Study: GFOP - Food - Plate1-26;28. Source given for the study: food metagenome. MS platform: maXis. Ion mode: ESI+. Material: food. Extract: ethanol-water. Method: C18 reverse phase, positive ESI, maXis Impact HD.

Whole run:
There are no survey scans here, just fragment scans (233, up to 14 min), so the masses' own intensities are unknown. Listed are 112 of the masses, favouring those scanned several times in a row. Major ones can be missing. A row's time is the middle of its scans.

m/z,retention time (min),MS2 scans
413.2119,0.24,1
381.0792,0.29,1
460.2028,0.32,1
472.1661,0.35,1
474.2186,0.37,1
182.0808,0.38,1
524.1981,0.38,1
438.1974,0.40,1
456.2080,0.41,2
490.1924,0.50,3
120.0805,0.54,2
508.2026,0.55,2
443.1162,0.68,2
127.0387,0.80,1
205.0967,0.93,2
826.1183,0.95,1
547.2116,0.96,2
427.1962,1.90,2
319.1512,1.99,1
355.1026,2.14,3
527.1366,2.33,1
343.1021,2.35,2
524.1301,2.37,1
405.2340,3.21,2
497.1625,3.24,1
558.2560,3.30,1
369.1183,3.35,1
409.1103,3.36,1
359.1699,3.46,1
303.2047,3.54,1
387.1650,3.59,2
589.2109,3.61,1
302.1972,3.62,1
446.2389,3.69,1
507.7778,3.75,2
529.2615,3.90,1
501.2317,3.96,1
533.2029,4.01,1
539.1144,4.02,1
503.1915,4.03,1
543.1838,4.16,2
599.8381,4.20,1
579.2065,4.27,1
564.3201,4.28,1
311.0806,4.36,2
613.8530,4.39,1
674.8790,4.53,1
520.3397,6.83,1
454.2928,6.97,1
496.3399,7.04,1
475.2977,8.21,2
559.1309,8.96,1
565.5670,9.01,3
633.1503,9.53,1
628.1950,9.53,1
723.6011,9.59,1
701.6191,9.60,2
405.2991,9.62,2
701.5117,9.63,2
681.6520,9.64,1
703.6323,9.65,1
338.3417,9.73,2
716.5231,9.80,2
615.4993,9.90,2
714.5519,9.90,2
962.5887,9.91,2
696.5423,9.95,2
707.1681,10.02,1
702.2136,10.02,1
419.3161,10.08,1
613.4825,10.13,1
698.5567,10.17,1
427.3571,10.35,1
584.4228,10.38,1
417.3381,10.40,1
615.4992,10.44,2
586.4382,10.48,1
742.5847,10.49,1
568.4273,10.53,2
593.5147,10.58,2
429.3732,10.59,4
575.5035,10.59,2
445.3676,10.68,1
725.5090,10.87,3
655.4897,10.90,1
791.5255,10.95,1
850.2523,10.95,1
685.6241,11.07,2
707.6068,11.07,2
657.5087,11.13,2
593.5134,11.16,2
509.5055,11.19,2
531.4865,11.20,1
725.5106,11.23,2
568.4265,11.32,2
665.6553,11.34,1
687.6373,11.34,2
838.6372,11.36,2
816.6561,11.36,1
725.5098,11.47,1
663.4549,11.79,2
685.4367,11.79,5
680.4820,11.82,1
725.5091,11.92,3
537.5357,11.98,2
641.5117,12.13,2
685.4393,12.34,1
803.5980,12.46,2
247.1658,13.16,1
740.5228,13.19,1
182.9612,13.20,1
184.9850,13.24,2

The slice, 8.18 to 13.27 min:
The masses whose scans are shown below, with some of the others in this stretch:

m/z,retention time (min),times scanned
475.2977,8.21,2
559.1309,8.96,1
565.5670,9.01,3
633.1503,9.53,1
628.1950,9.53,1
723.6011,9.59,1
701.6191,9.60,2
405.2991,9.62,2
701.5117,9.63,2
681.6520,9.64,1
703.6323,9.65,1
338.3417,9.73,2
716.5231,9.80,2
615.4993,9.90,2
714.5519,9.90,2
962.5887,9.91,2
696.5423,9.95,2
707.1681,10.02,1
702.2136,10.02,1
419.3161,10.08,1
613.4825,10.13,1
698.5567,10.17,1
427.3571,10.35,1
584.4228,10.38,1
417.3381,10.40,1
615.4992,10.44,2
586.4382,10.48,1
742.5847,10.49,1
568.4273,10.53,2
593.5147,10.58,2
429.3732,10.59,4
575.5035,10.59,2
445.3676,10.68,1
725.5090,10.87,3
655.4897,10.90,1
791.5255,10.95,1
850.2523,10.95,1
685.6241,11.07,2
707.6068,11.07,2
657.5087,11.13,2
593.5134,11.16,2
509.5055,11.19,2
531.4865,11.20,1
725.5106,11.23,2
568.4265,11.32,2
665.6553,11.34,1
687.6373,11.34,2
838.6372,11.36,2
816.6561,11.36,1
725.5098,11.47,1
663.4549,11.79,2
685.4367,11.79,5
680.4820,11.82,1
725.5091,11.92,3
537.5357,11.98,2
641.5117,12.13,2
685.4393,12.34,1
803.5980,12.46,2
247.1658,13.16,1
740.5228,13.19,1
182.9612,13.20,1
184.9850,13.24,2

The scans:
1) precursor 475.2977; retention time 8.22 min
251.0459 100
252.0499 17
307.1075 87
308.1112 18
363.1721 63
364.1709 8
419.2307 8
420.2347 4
C28H44O4P+; most likely C28H43O4P as [M+H]+. No structure assigned. (p = 0.90). Class: Organic phosphoric acids and derivatives.
Annotated peaks: 251.0459: C12H12O4P+; 307.1075: C16H20O4P+ (loss of C12H24); 363.1721: C20H28O4P+ (loss of C8H16)

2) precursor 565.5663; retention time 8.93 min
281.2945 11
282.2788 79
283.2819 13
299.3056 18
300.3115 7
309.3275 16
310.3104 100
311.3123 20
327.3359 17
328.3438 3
[M+H]+ of C36H72N2O2; a weak lead is N-[2-(hexadecanoylamino)ethyl]octadecanamide, CCCCCCCCCCCCCCCCCC(=O)NCCNC(=O)CCCCCCCCCCCCCCC or something close to it. (p = 0.52).
Candidates for C36H72N2O2 [M+H]+, with the chance of each: 0.43 N-[2-(hexadecanoylamino)ethyl]octadecanamide, CCCCCCCCCCCCCCCCCC(=O)NCCNC(=O)CCCCCCCCCCCCCCC; 0.57 not listed
Annotated peaks: 281.2945: C18H37N2+; 282.2788: C18H36NO+; 299.3056: C18H39N2O+; 309.3275: C20H41N2+; 310.3104: C20H40NO+; 327.3359: C20H43N2O+

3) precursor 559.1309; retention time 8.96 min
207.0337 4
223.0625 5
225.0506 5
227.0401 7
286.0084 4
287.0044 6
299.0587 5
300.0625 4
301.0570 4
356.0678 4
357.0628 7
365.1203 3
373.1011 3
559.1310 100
Reads as siloxane background ion. A better scan would help confirm this. (p = 0.93)

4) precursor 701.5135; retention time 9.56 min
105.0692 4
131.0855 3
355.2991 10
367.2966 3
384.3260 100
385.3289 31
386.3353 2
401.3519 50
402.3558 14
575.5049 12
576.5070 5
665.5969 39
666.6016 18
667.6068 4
Composition C39H74O8P+; not identified further. A better scan would help confirm this.

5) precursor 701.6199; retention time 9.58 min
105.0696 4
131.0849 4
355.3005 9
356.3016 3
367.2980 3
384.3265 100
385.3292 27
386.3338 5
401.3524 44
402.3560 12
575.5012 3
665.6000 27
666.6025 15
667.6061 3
Tentative composition C44H81N2O4+. (p = 0.67). Class: Fatty Acyls.
Candidates for C44H80N2O4 [M+H]+, with the chance of each: 0.28 CCCCCCC(O)CCCCCCCCCCC(=O)NCc1cccc(CNC(=O)CCCCCCCCCCC(O)CCCCCC)c1; 0.17 CCCCCCC(O)CCCCCCCCCCC(=O)NCc1ccc(CNC(=O)CCCCCCCCCCC(O)CCCCCC)cc1; 0.03 CCCCCCCC(O)CCCCCCCCCC(=O)NCc1cccc(CNC(=O)CCCCCCCCCC(O)CCCCCCC)c1; 0.52 not listed
Annotated peaks: 131.0849: C10H11+; 355.3005: C25H39O+; 384.3265: C26H42NO+; 401.3524: C26H45N2O+; 665.6000: C44H77N2O2+ (loss of 2 H2O); 666.6025: C44H78N2O2+•

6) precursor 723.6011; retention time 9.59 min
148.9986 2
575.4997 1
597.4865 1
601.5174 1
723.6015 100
Tentative composition C46H79N2O4+. A better scan would help confirm this. (p = 0.70).
Annotated peaks: 575.4997: C37H67O4+ (loss of C9H12N2); 597.4865: C39H65O4+ (loss of C7H14N2); 601.5174: C39H69O4+ (loss of C7H10N2); 723.6015: precursor

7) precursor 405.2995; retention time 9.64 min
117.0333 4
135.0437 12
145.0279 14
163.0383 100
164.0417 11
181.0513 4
C25H41O4+; most likely C25H40O4 as [M+H]+. No structure assigned. (p = 0.93). Class: Cinnamic acids and derivatives.
Candidates for C25H40O4 [M+H]+, with the chance of each: 0.46 hexadecyl 3-(3,4-dihydroxyphenyl)prop-2-enoate, CCCCCCCCCCCCCCCCOC(=O)C=Cc1ccc(O)c(O)c1; 0.03 3-[3,4-di(octan-2-yloxy)phenyl]prop-2-enoic acid, CCCCCCC(C)Oc1ccc(C=CC(=O)O)cc1OC(C)CCCCCC; 0.51 not listed
Annotated peaks: 135.0437: C8H7O2+; 145.0279: C9H5O2+; 163.0383: C9H7O3+

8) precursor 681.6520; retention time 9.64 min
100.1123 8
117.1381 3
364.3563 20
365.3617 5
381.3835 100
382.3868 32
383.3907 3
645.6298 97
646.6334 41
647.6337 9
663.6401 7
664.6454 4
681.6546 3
[M+H]+ of C42H84N2O4; a weak lead is CCCCCCC(O)CCCCCCCCCCC(=O)NCCCCCCNC(=O)CCCCCCCCCCC(O)CCCCCC or something close to it. (p = 0.51).
Annotated peaks: 100.1123: C6H14N+; 364.3563: C24H46NO+; 381.3835: C24H49N2O+; 645.6298: C42H81N2O2+ (loss of 2 H2O); 663.6401: C42H83N2O3+ (loss of H2O); 681.6546: precursor

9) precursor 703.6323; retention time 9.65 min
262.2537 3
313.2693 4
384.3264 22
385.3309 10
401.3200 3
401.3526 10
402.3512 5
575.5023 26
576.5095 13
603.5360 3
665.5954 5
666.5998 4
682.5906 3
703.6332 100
Elutes with scan 8, and together they fit one molecule, C42H84N2O4, as [M+H]+ there and [M+Na]+ here. From this scan alone: [M+H]+ of C44H82N2O4; a weak lead is CCCCCCCCC=CCCCCCCCC(=O)OCC(CN1CCN(C)CC1)OC(=O)CCCCCCCC=CCCCCCCCC or something close to it. A better scan would help confirm this. (p = 0.64).
Annotated peaks: 262.2537: C18H32N+; 384.3264: C26H42NO+; 401.3526: C26H45N2O+; 575.5023: C37H67O4+ (loss of C7H16N2); 576.5095: C37H68O4+•; 703.6332: precursor

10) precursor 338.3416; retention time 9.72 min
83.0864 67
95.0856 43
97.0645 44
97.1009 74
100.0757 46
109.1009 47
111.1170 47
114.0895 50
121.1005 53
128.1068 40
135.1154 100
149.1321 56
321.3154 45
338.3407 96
Composition C22H44NO+; not identified further. (p = 1.00). Class: Fatty Acyls.
Annotated peaks: 95.0856: C7H11+; 97.0645: C6H9O+; 97.1009: C7H13+; 100.0757: C5H10NO+; 109.1009: C8H13+; 111.1170: C8H15+; 121.1005: C9H13+; 128.1068: C7H14NO+; 149.1321: C11H17+; 321.3154: C22H41O+ (loss of NH3); 338.3407: precursor

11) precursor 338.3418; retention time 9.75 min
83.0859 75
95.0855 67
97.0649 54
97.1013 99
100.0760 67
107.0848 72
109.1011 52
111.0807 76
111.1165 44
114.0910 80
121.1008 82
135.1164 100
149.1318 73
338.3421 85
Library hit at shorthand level: FA 22:1 amide | C22H43NO | [M+H]+.
Annotated peaks: 83.0859: C6H11+; 95.0855: C7H11+; 97.0649: C6H9O+; 97.1013: C7H13+; 100.0760: C5H10NO+; 107.0848: C8H11+; 109.1011: C8H13+; 111.0807: C7H11O+; 111.1165: C8H15+; 114.0910: C6H12NO+; 121.1008: C9H13+; 135.1164: C10H15+; 149.1318: C11H17+; 338.3421: precursor

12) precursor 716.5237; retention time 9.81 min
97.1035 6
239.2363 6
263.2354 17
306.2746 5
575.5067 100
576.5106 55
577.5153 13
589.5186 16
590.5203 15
phosphatidylethanolamine; PE 34:2; C39H74NO8P; [M+H]+.
Annotated peaks: 239.2363: C16H31O+; 263.2354: C18H31O+; 576.5106: C33H71NO4P+ (loss of C6H4O4); 589.5186: C38H69O4+ (loss of CH6NO4P)

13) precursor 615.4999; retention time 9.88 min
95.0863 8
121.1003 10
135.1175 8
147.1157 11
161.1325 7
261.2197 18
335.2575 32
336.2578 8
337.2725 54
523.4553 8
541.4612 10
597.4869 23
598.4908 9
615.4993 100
Tentative composition C39H67O5+.
Annotated peaks: 95.0863: C7H11+; 121.1003: C9H13+; 135.1175: C10H15+; 147.1157: C11H15+; 161.1325: C12H17+; 261.2197: C18H29O+; 335.2575: C21H35O3+; 337.2725: C21H37O3+; 541.4612: C36H61O3+ (loss of C3H6O2); 597.4869: C39H65O4+ (loss of H2O); 615.4993: precursor

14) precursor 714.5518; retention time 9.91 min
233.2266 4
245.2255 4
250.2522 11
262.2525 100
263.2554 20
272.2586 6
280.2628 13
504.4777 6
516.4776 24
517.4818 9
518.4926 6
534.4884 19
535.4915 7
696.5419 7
Tentatively the lipid HexCer 34:2;O3 (C40H75NO9, [M+H]+). (p = 0.53).
Annotated peaks: 250.2522: C17H32N+; 262.2525: C18H32N+; 272.2586: C16H34NO2+; 280.2628: C18H34NO+; 504.4777: C33H62NO2+; 516.4776: C34H62NO2+ (loss of C6H14O7); 518.4926: C34H64NO2+ (loss of C6H12O7); 534.4884: C34H64NO3+ (loss of C6H12O6); 696.5419: C40H74NO8+ (loss of H2O)

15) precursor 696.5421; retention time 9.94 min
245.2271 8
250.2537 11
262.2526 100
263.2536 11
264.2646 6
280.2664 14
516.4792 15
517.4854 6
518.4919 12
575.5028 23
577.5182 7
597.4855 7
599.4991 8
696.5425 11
Comes out with scan 14, and the two masses fit one molecule, C40H75NO9, as [M+H]+ there and [M+H-H2O]+ here. The ion is then C40H74NO8+.
Annotated peaks: 245.2271: C18H29+; 250.2537: C17H32N+; 262.2526: C18H32N+; 516.4792: C34H62NO2+ (loss of C6H12O6); 518.4919: C34H64NO2+ (loss of C6H10O6); 575.5028: C37H67O4+ (loss of C3H7NO4); 577.5182: C37H69O4+ (loss of C3H5NO4); 597.4855: C39H65O4+; 599.4991: C39H67O4+; 696.5425: precursor

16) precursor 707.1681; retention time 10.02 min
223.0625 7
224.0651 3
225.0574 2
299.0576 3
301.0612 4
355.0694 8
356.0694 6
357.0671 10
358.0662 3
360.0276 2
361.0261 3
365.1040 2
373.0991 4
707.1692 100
Reads as siloxane background ion. A better scan would help confirm this. (p = 0.93)

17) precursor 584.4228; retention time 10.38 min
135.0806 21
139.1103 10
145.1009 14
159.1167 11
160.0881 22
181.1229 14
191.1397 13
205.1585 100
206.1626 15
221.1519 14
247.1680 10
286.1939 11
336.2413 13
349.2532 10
Low-mass fragments fit 159.1167 C12H15+, 145.1009 C11H13+, 135.0806 C9H11O+. No confident formula. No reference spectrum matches.

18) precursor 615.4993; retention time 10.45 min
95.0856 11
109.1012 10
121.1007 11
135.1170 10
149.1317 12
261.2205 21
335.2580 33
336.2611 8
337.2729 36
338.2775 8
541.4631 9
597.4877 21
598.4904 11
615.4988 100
Tentative composition C39H67O5+.
Annotated peaks: 95.0856: C7H11+; 109.1012: C8H13+; 121.1007: C9H13+; 135.1170: C10H15+; 149.1317: C11H17+; 261.2205: C18H29O+; 335.2580: C21H35O3+; 337.2729: C21H37O3+; 541.4631: C36H61O3+ (loss of C3H6O2); 597.4877: C39H65O4+ (loss of H2O); 615.4988: precursor

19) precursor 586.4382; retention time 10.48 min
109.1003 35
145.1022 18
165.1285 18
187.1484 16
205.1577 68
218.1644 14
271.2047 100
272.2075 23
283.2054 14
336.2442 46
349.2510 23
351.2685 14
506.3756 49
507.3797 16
Low-mass fragments fit 109.1003 C8H13+. No confident formula. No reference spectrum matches.

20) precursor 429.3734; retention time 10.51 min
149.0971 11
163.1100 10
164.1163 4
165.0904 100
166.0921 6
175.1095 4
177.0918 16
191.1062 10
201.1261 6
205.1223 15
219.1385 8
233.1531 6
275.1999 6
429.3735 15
Composition C29H49O2+; not identified further. (p = 0.99). Class: Prenol lipids.
Candidates, with the chance of each: 0.12 Cc1c(C)c2c(c(C)c1O)C=CC(C)(CCCC(C)CCCC(C)CCCC(C)C)O2 as [M+H]+; 0.09 Tocopherylquinone, CC1=C(C)C(=O)C(CCC(C)(O)CCCC(C)CCCC(C)CCCC(C)C)=C(C)C1=O as [M+H-H2O]+; 0.04 Cc1c(C)c2c(c(C)c1O)CCC(C)(CCCC(C)CCCC(C)CCCC(C)(C)O)O2 as [M+H-H2O]+; 0.03 13-hydroxy-alpha-tocopherol, Cc1c(C)c2c(c(C)c1O)CCC(C)(CCCC(C)CCCC(C)CCCC(C)CO)O2 as [M+H-H2O]+; 0.72 not listed
Annotated peaks: 165.0904: C10H13O2+; 191.1062: C12H15O2+; 201.1261: C14H17O+; 205.1223: C13H17O2+; 219.1385: C14H19O2+; 233.1531: C15H21O2+ (loss of C14H28); 275.1999: C18H27O2+ (loss of C11H22); 429.3735: precursor

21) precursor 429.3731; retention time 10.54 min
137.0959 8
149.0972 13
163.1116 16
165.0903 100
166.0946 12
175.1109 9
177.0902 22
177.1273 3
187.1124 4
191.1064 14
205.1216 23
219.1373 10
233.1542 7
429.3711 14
Composition C29H49O2+; not identified further. (p = 0.99). Class: Prenol lipids.
Candidates, with the chance of each: 0.12 Cc1c(C)c2c(c(C)c1O)C=CC(C)(CCCC(C)CCCC(C)CCCC(C)C)O2 as [M+H]+; 0.09 Tocopherylquinone, CC1=C(C)C(=O)C(CCC(C)(O)CCCC(C)CCCC(C)CCCC(C)C)=C(C)C1=O as [M+H-H2O]+; 0.04 Cc1c(C)c2c(c(C)c1O)CCC(C)(CCCC(C)CCCC(C)CCCC(C)(C)O)O2 as [M+H-H2O]+; 0.03 13-hydroxy-alpha-tocopherol, Cc1c(C)c2c(c(C)c1O)CCC(C)(CCCC(C)CCCC(C)CCCC(C)CO)O2 as [M+H-H2O]+; 0.72 not listed
Annotated peaks: 137.0959: C9H13O+; 163.1116: C11H15O+; 165.0903: C10H13O2+; 175.1109: C12H15O+; 177.0902: C11H13O2+; 191.1064: C12H15O2+; 205.1216: C13H17O2+; 219.1373: C14H19O2+; 233.1542: C15H21O2+ (loss of C14H28); 429.3711: precursor

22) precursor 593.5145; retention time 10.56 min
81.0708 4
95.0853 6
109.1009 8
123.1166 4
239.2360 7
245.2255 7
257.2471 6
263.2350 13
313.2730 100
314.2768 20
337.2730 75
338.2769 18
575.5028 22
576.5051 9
Tentative composition C37H69O5+.
Annotated peaks: 95.0853: C7H11+; 109.1009: C8H13+; 123.1166: C9H15+; 239.2360: C16H31O+; 245.2255: C18H29+; 257.2471: C16H33O2+; 263.2350: C18H31O+; 313.2730: C19H37O3+; 337.2730: C21H37O3+; 575.5028: C37H67O4+ (loss of H2O)

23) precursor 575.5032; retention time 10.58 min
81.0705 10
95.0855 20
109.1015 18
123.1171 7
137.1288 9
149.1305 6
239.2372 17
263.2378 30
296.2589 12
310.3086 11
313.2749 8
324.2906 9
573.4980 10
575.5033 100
Tentative composition C37H67O4+. A better scan would help confirm this. (p = 0.78).
Annotated peaks: 81.0705: C6H9+; 95.0855: C7H11+; 109.1015: C8H13+; 123.1171: C9H15+; 239.2372: C16H31O+; 263.2378: C18H31O+; 313.2749: C19H37O3+

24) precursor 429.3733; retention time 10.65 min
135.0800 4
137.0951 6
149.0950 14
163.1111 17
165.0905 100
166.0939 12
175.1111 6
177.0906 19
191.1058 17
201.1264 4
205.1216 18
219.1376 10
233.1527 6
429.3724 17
Composition C29H49O2+; not identified further. (p = 0.99). Class: Prenol lipids.
Annotated peaks: 135.0800: C9H11O+; 137.0951: C9H13O+; 149.0950: C10H13O+; 163.1111: C11H15O+; 165.0905: C10H13O2+; 175.1111: C12H15O+; 177.0906: C11H13O2+; 191.1058: C12H15O2+; 205.1216: C13H17O2+; 219.1376: C14H19O2+; 233.1527: C15H21O2+ (loss of C14H28); 429.3724: precursor

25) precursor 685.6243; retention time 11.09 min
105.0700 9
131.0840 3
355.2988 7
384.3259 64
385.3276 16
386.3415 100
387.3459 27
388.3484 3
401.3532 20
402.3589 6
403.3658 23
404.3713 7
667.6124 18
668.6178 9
Tentative composition C44H81N2O3+. (p = 0.59).
Candidates for C44H80N2O3 [M+H]+, with the chance of each: 0.26 CCCCCCCCCCCCCCCCCC(=O)NCc1cccc(CNC(=O)CCCCCCCCCCC(O)CCCCCC)c1; 0.74 not listed
Annotated peaks: 105.0700: C8H9+; 355.2988: C25H39O+; 384.3259: C26H42NO+; 386.3415: C26H44NO+; 401.3532: C26H45N2O+; 403.3658: C26H47N2O+; 667.6124: C44H79N2O2+ (loss of H2O)

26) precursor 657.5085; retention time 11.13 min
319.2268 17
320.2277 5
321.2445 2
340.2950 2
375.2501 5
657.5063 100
Tentative composition C39H70NaO6+.
Annotated peaks: 319.2268: C20H31O3+; 657.5063: precursor

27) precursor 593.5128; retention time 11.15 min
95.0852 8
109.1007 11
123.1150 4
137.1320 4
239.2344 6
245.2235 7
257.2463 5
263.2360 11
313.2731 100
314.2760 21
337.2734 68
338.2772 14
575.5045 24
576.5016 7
Tentative composition C37H69O5+.
Annotated peaks: 95.0852: C7H11+; 109.1007: C8H13+; 137.1320: C10H17+; 257.2463: C16H33O2+; 263.2360: C18H31O+; 313.2731: C19H37O3+; 337.2734: C21H37O3+; 575.5045: C37H67O4+ (loss of H2O)

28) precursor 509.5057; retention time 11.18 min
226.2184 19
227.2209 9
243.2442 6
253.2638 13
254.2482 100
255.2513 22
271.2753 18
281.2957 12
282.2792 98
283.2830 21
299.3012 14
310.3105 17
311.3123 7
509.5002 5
[M+H]+ of C32H64N2O2; a weak lead is N-[2-(tetradecanoylamino)ethyl]hexadecanamide, CCCCCCCCCCCCCCCC(=O)NCCNC(=O)CCCCCCCCCCCCC or something close to it. (p = 0.50). Class: Fatty Acyls.
Annotated peaks: 253.2638: C16H33N2+; 254.2482: C16H32NO+; 271.2753: C16H35N2O+; 281.2957: C18H37N2+; 282.2792: C18H36NO+; 310.3105: C20H40NO+ (loss of C12H25NO); 509.5002: precursor

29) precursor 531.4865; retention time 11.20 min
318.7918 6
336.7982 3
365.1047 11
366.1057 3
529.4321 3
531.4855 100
Comes out with scan 28, and the two masses fit one molecule, C32H64N2O2, as [M+H]+ there and [M+Na]+ here. The ion is then C32H64N2NaO2+.

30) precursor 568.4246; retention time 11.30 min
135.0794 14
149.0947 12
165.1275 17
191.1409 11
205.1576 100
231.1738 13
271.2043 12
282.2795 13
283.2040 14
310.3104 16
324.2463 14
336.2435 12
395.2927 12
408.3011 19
Low-mass fragments fit 165.1275 C11H17O+. No confident formula. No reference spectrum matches.

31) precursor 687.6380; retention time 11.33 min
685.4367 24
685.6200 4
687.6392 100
Composition C42H84N2NaO3+; not identified further. Another ion of the same compound would help confirm this.

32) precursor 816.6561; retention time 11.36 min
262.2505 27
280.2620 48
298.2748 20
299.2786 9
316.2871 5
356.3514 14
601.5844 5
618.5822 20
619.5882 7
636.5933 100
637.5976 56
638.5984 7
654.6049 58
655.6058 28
Tentatively the lipid HexCer 40:1;O4 (C46H89NO10, [M+H]+). (p = 0.66).
Annotated peaks: 280.2620: C18H34NO+; 298.2748: C18H36NO2+; 356.3514: C22H46NO2+; 618.5822: C40H76NO3+ (loss of C6H14O7); 636.5933: C40H78NO4+ (loss of C6H12O6); 654.6049: C40H80NO5+ (loss of C6H10O5)

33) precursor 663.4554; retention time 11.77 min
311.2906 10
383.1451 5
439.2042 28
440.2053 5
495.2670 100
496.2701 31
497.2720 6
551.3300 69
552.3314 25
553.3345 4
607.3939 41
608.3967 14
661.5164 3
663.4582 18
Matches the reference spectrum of Tris(2,4-di-tert-butylphenyl)phosphate. Formula C42H63O4P, ion [M+H]+, structure CC(C)(C)c1ccc(OP(=O)(Oc2ccc(C(C)(C)C)cc2C(C)(C)C)Oc2ccc(C(C)(C)C)cc2C(C)(C)C)c(C(C)(C)C)c1. (Organic acids and derivatives > Organic phosphoric acids and derivatives).
Annotated peaks: 439.2042: C26H32O4P+; 495.2670: C30H40O4P+ (loss of C12H24); 551.3300: C34H48O4P+ (loss of C8H16); 663.4582: precursor

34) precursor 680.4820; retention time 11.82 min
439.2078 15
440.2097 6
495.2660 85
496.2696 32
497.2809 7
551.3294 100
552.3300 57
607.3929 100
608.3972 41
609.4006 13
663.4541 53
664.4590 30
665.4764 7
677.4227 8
Elutes with scan 33, and together they fit one molecule, C42H63O4P, as [M+H]+ there and [M+NH4]+ here. [M+NH4]+ of C42H63O4P, probably Tris(2,4-di-tert-butylphenyl)phosphate, CC(C)(C)c1ccc(OP(=O)(Oc2ccc(C(C)(C)C)cc2C(C)(C)C)Oc2ccc(C(C)(C)C)cc2C(C)(C)C)c(C(C)(C)C)c1. (p = 0.80). Class: Organic phosphoric acids and derivatives.
Candidates for C42H63O4P [M+NH4]+, with the chance of each: 0.80 Tris(2,4-di-tert-butylphenyl)phosphate, CC(C)(C)c1ccc(OP(=O)(Oc2ccc(C(C)(C)C)cc2C(C)(C)C)Oc2ccc(C(C)(C)C)cc2C(C)(C)C)c(C(C)(C)C)c1; 0.20 not listed
Annotated peaks: 495.2660: C30H40O4P+ (loss of C12H27N); 497.2809: C30H42O4P+ (loss of C12H25N); 551.3294: C34H48O4P+ (loss of C8H19N); 607.3929: C38H56O4P+ (loss of C4H11N); 663.4541: C42H64O4P+ (loss of NH3); 664.4590: C42H65O4P+•

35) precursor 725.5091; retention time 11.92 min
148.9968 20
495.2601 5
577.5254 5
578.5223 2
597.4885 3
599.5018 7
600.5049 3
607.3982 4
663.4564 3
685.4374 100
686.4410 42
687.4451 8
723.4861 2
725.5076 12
Tentative composition C39H75NaO8P+. Much of the strong signal is not assigned to this ion.

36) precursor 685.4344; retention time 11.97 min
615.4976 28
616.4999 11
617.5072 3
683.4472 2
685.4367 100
Appears at about the same time as scan 33, and together they fit one molecule, C42H63O4P, as [M+H]+ there and [M+Na]+ here. That would make the ion C42H63NaO4P+.

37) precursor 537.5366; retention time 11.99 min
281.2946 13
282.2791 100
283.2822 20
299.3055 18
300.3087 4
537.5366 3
[M+H]+ of C34H68N2O2; a weak lead is N-[2-(hexadecanoylamino)ethyl]hexadecanamide, CCCCCCCCCCCCCCCC(=O)NCCNC(=O)CCCCCCCCCCCCCCC or something close to it. (p = 0.68).
Annotated peaks: 281.2946: C18H37N2+; 282.2791: C18H36NO+; 299.3055: C18H39N2O+; 537.5366: precursor

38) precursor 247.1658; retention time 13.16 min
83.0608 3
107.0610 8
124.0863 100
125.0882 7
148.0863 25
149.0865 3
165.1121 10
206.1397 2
Tentative composition C12H19N6+. (p = 0.74).
Annotated peaks: 107.0610: C6H7N2+ (loss of C6H12N4); 124.0863: C6H10N3+ (loss of C6H9N3); 148.0863: C8H10N3+ (loss of C4H9N3); 165.1121: C8H13N4+ (loss of C4H6N2)

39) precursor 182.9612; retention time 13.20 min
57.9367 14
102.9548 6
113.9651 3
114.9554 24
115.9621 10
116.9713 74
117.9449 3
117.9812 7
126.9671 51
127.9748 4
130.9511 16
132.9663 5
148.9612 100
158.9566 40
Reads as inorganic or metal-containing ion. (p = 0.80)

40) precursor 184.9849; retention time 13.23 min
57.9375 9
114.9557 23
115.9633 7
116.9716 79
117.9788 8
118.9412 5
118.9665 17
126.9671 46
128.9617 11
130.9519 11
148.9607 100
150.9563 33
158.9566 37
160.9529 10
Reads as inorganic or metal-containing ion. (p = 0.80)

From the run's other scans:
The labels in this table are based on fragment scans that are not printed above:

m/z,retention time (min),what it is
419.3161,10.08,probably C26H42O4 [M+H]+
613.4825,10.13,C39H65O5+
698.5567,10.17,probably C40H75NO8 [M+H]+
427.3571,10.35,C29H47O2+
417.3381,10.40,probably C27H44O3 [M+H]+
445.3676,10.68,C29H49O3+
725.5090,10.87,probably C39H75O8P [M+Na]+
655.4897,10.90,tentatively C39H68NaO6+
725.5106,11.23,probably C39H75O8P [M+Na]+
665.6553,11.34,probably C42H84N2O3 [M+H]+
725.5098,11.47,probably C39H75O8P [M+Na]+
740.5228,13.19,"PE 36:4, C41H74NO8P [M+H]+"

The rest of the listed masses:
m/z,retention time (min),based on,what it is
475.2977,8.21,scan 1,probably C28H43O4P [M+H]+
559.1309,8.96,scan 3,probably a siloxane background ion
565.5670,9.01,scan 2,"tentatively N-[2-(hexadecanoylamino)ethyl]octadecanamide or an isomer, C36H72N2O2 [M+H]+, usually a lab contaminant"
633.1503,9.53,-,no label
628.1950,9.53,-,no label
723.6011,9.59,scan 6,tentatively C46H79N2O4+
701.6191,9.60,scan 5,tentatively C44H81N2O4+
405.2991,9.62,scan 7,probably C25H40O4 [M+H]+
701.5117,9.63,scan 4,probably C39H74O8P+
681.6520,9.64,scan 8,"tentatively CCCCCCC(O)CCCCCCCCCCC(=O)NCCCCCCNC(=O)CCCCCCCCCCC(O)CCCCCC or an isomer, C42H84N2O4 [M+H]+, usually a lab contaminant"
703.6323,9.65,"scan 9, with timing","tentatively CCCCCCCCC=CCCCCCCCC(=O)OCC(CN1CCN(C)CC1)OC(=O)CCCCCCCC=CCCCCCCCC or an isomer, C44H82N2O4 [M+H]+, though it may just be [M+Na]+ of the molecule that gives 681.6520 (C42H84N2O4), usually a lab contaminant"
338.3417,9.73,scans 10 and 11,"putatively FA 22:1 amide, C22H43NO [M+H]+, usually a lab contaminant"
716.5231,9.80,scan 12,"PE 34:2, C39H74NO8P [M+H]+"
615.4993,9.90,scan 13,tentatively C39H67O5+
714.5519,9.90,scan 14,"tentatively HexCer 34:2;O3, C40H75NO9 [M+H]+"
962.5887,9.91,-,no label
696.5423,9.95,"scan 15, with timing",probably [M+H-H2O]+ of the molecule that gives 714.5519 (tentatively HexCer 34:2;O3)
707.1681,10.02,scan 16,probably a siloxane background ion
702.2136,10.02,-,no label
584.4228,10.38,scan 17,no label
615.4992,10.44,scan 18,tentatively C39H67O5+
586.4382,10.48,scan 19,no label
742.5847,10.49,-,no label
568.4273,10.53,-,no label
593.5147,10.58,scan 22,tentatively C37H69O5+
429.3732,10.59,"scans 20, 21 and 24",C29H49O2+
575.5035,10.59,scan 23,tentatively C37H67O4+
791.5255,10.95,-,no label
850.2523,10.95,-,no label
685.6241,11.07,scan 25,tentatively C44H81N2O3+
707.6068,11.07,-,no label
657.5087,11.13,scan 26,tentatively C39H70NaO6+
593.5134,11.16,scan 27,tentatively C37H69O5+
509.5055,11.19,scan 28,"tentatively N-[2-(tetradecanoylamino)ethyl]hexadecanamide or an isomer, C32H64N2O2 [M+H]+, usually a lab contaminant"
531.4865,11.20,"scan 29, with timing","probably [M+Na]+ of the molecule that gives 509.5055 (C32H64N2O2), usually a lab contaminant"
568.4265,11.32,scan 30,no label
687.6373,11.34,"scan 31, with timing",probably [M+Na]+ of the molecule that gives 665.6553 (C42H84N2O3)
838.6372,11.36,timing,probably [M+Na]+ of the molecule that gives 816.6561 (tentatively HexCer 40:1;O4)
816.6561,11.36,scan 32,"tentatively HexCer 40:1;O4, C46H89NO10 [M+H]+"
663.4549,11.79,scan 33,"putatively Tris(2,4-di-tert-butylphenyl)phosphate, C42H63O4P [M+H]+, usually a lab contaminant"
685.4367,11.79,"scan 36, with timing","probably [M+Na]+ of the molecule that gives 663.4549 (putatively Tris(2,4-di-tert-butylphenyl)phosphate), usually a lab contaminant"
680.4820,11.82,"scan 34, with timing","probably [M+NH4]+ of the molecule that gives 663.4549 (putatively Tris(2,4-di-tert-butylphenyl)phosphate), usually a lab contaminant"
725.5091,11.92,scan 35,tentatively C39H75NaO8P+ (the spectrum may be mixed)
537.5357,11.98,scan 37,"tentatively N-[2-(hexadecanoylamino)ethyl]hexadecanamide or an isomer, C34H68N2O2 [M+H]+, usually a lab contaminant"
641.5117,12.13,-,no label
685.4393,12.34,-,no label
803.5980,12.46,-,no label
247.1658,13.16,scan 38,tentatively C12H19N6+
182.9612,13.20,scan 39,probably an inorganic or metal-containing ion
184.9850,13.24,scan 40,probably an inorganic or metal-containing ion

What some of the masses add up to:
- At 9.90 min, 2 masses probably come from one molecule, tentatively HexCer 34:2;O3 (C40H75NO9): 714.5519 [M+H]+ and 696.5423 [M+H-H2O]+.
- At 11.19 min, 2 masses probably come from one molecule, tentatively N-[2-(tetradecanoylamino)ethyl]hexadecanamide or an isomer (C32H64N2O2), usually a lab contaminant: 509.5055 [M+H]+ and 531.4865 [M+Na]+.
- At 11.34 min, 2 masses probably come from one molecule, C42H84N2O3: 665.6553 [M+H]+ and 687.6373 [M+Na]+.
- At 11.36 min, 2 masses probably come from one molecule, tentatively HexCer 40:1;O4 (C46H89NO10): 816.6561 [M+H]+ and 838.6372 [M+Na]+.
- At 11.79 min, 3 masses probably come from one molecule, putatively Tris(2,4-di-tert-butylphenyl)phosphate (C42H63O4P), usually a lab contaminant: 663.4549 [M+H]+, 685.4367 [M+Na]+ and 680.4820 [M+NH4]+.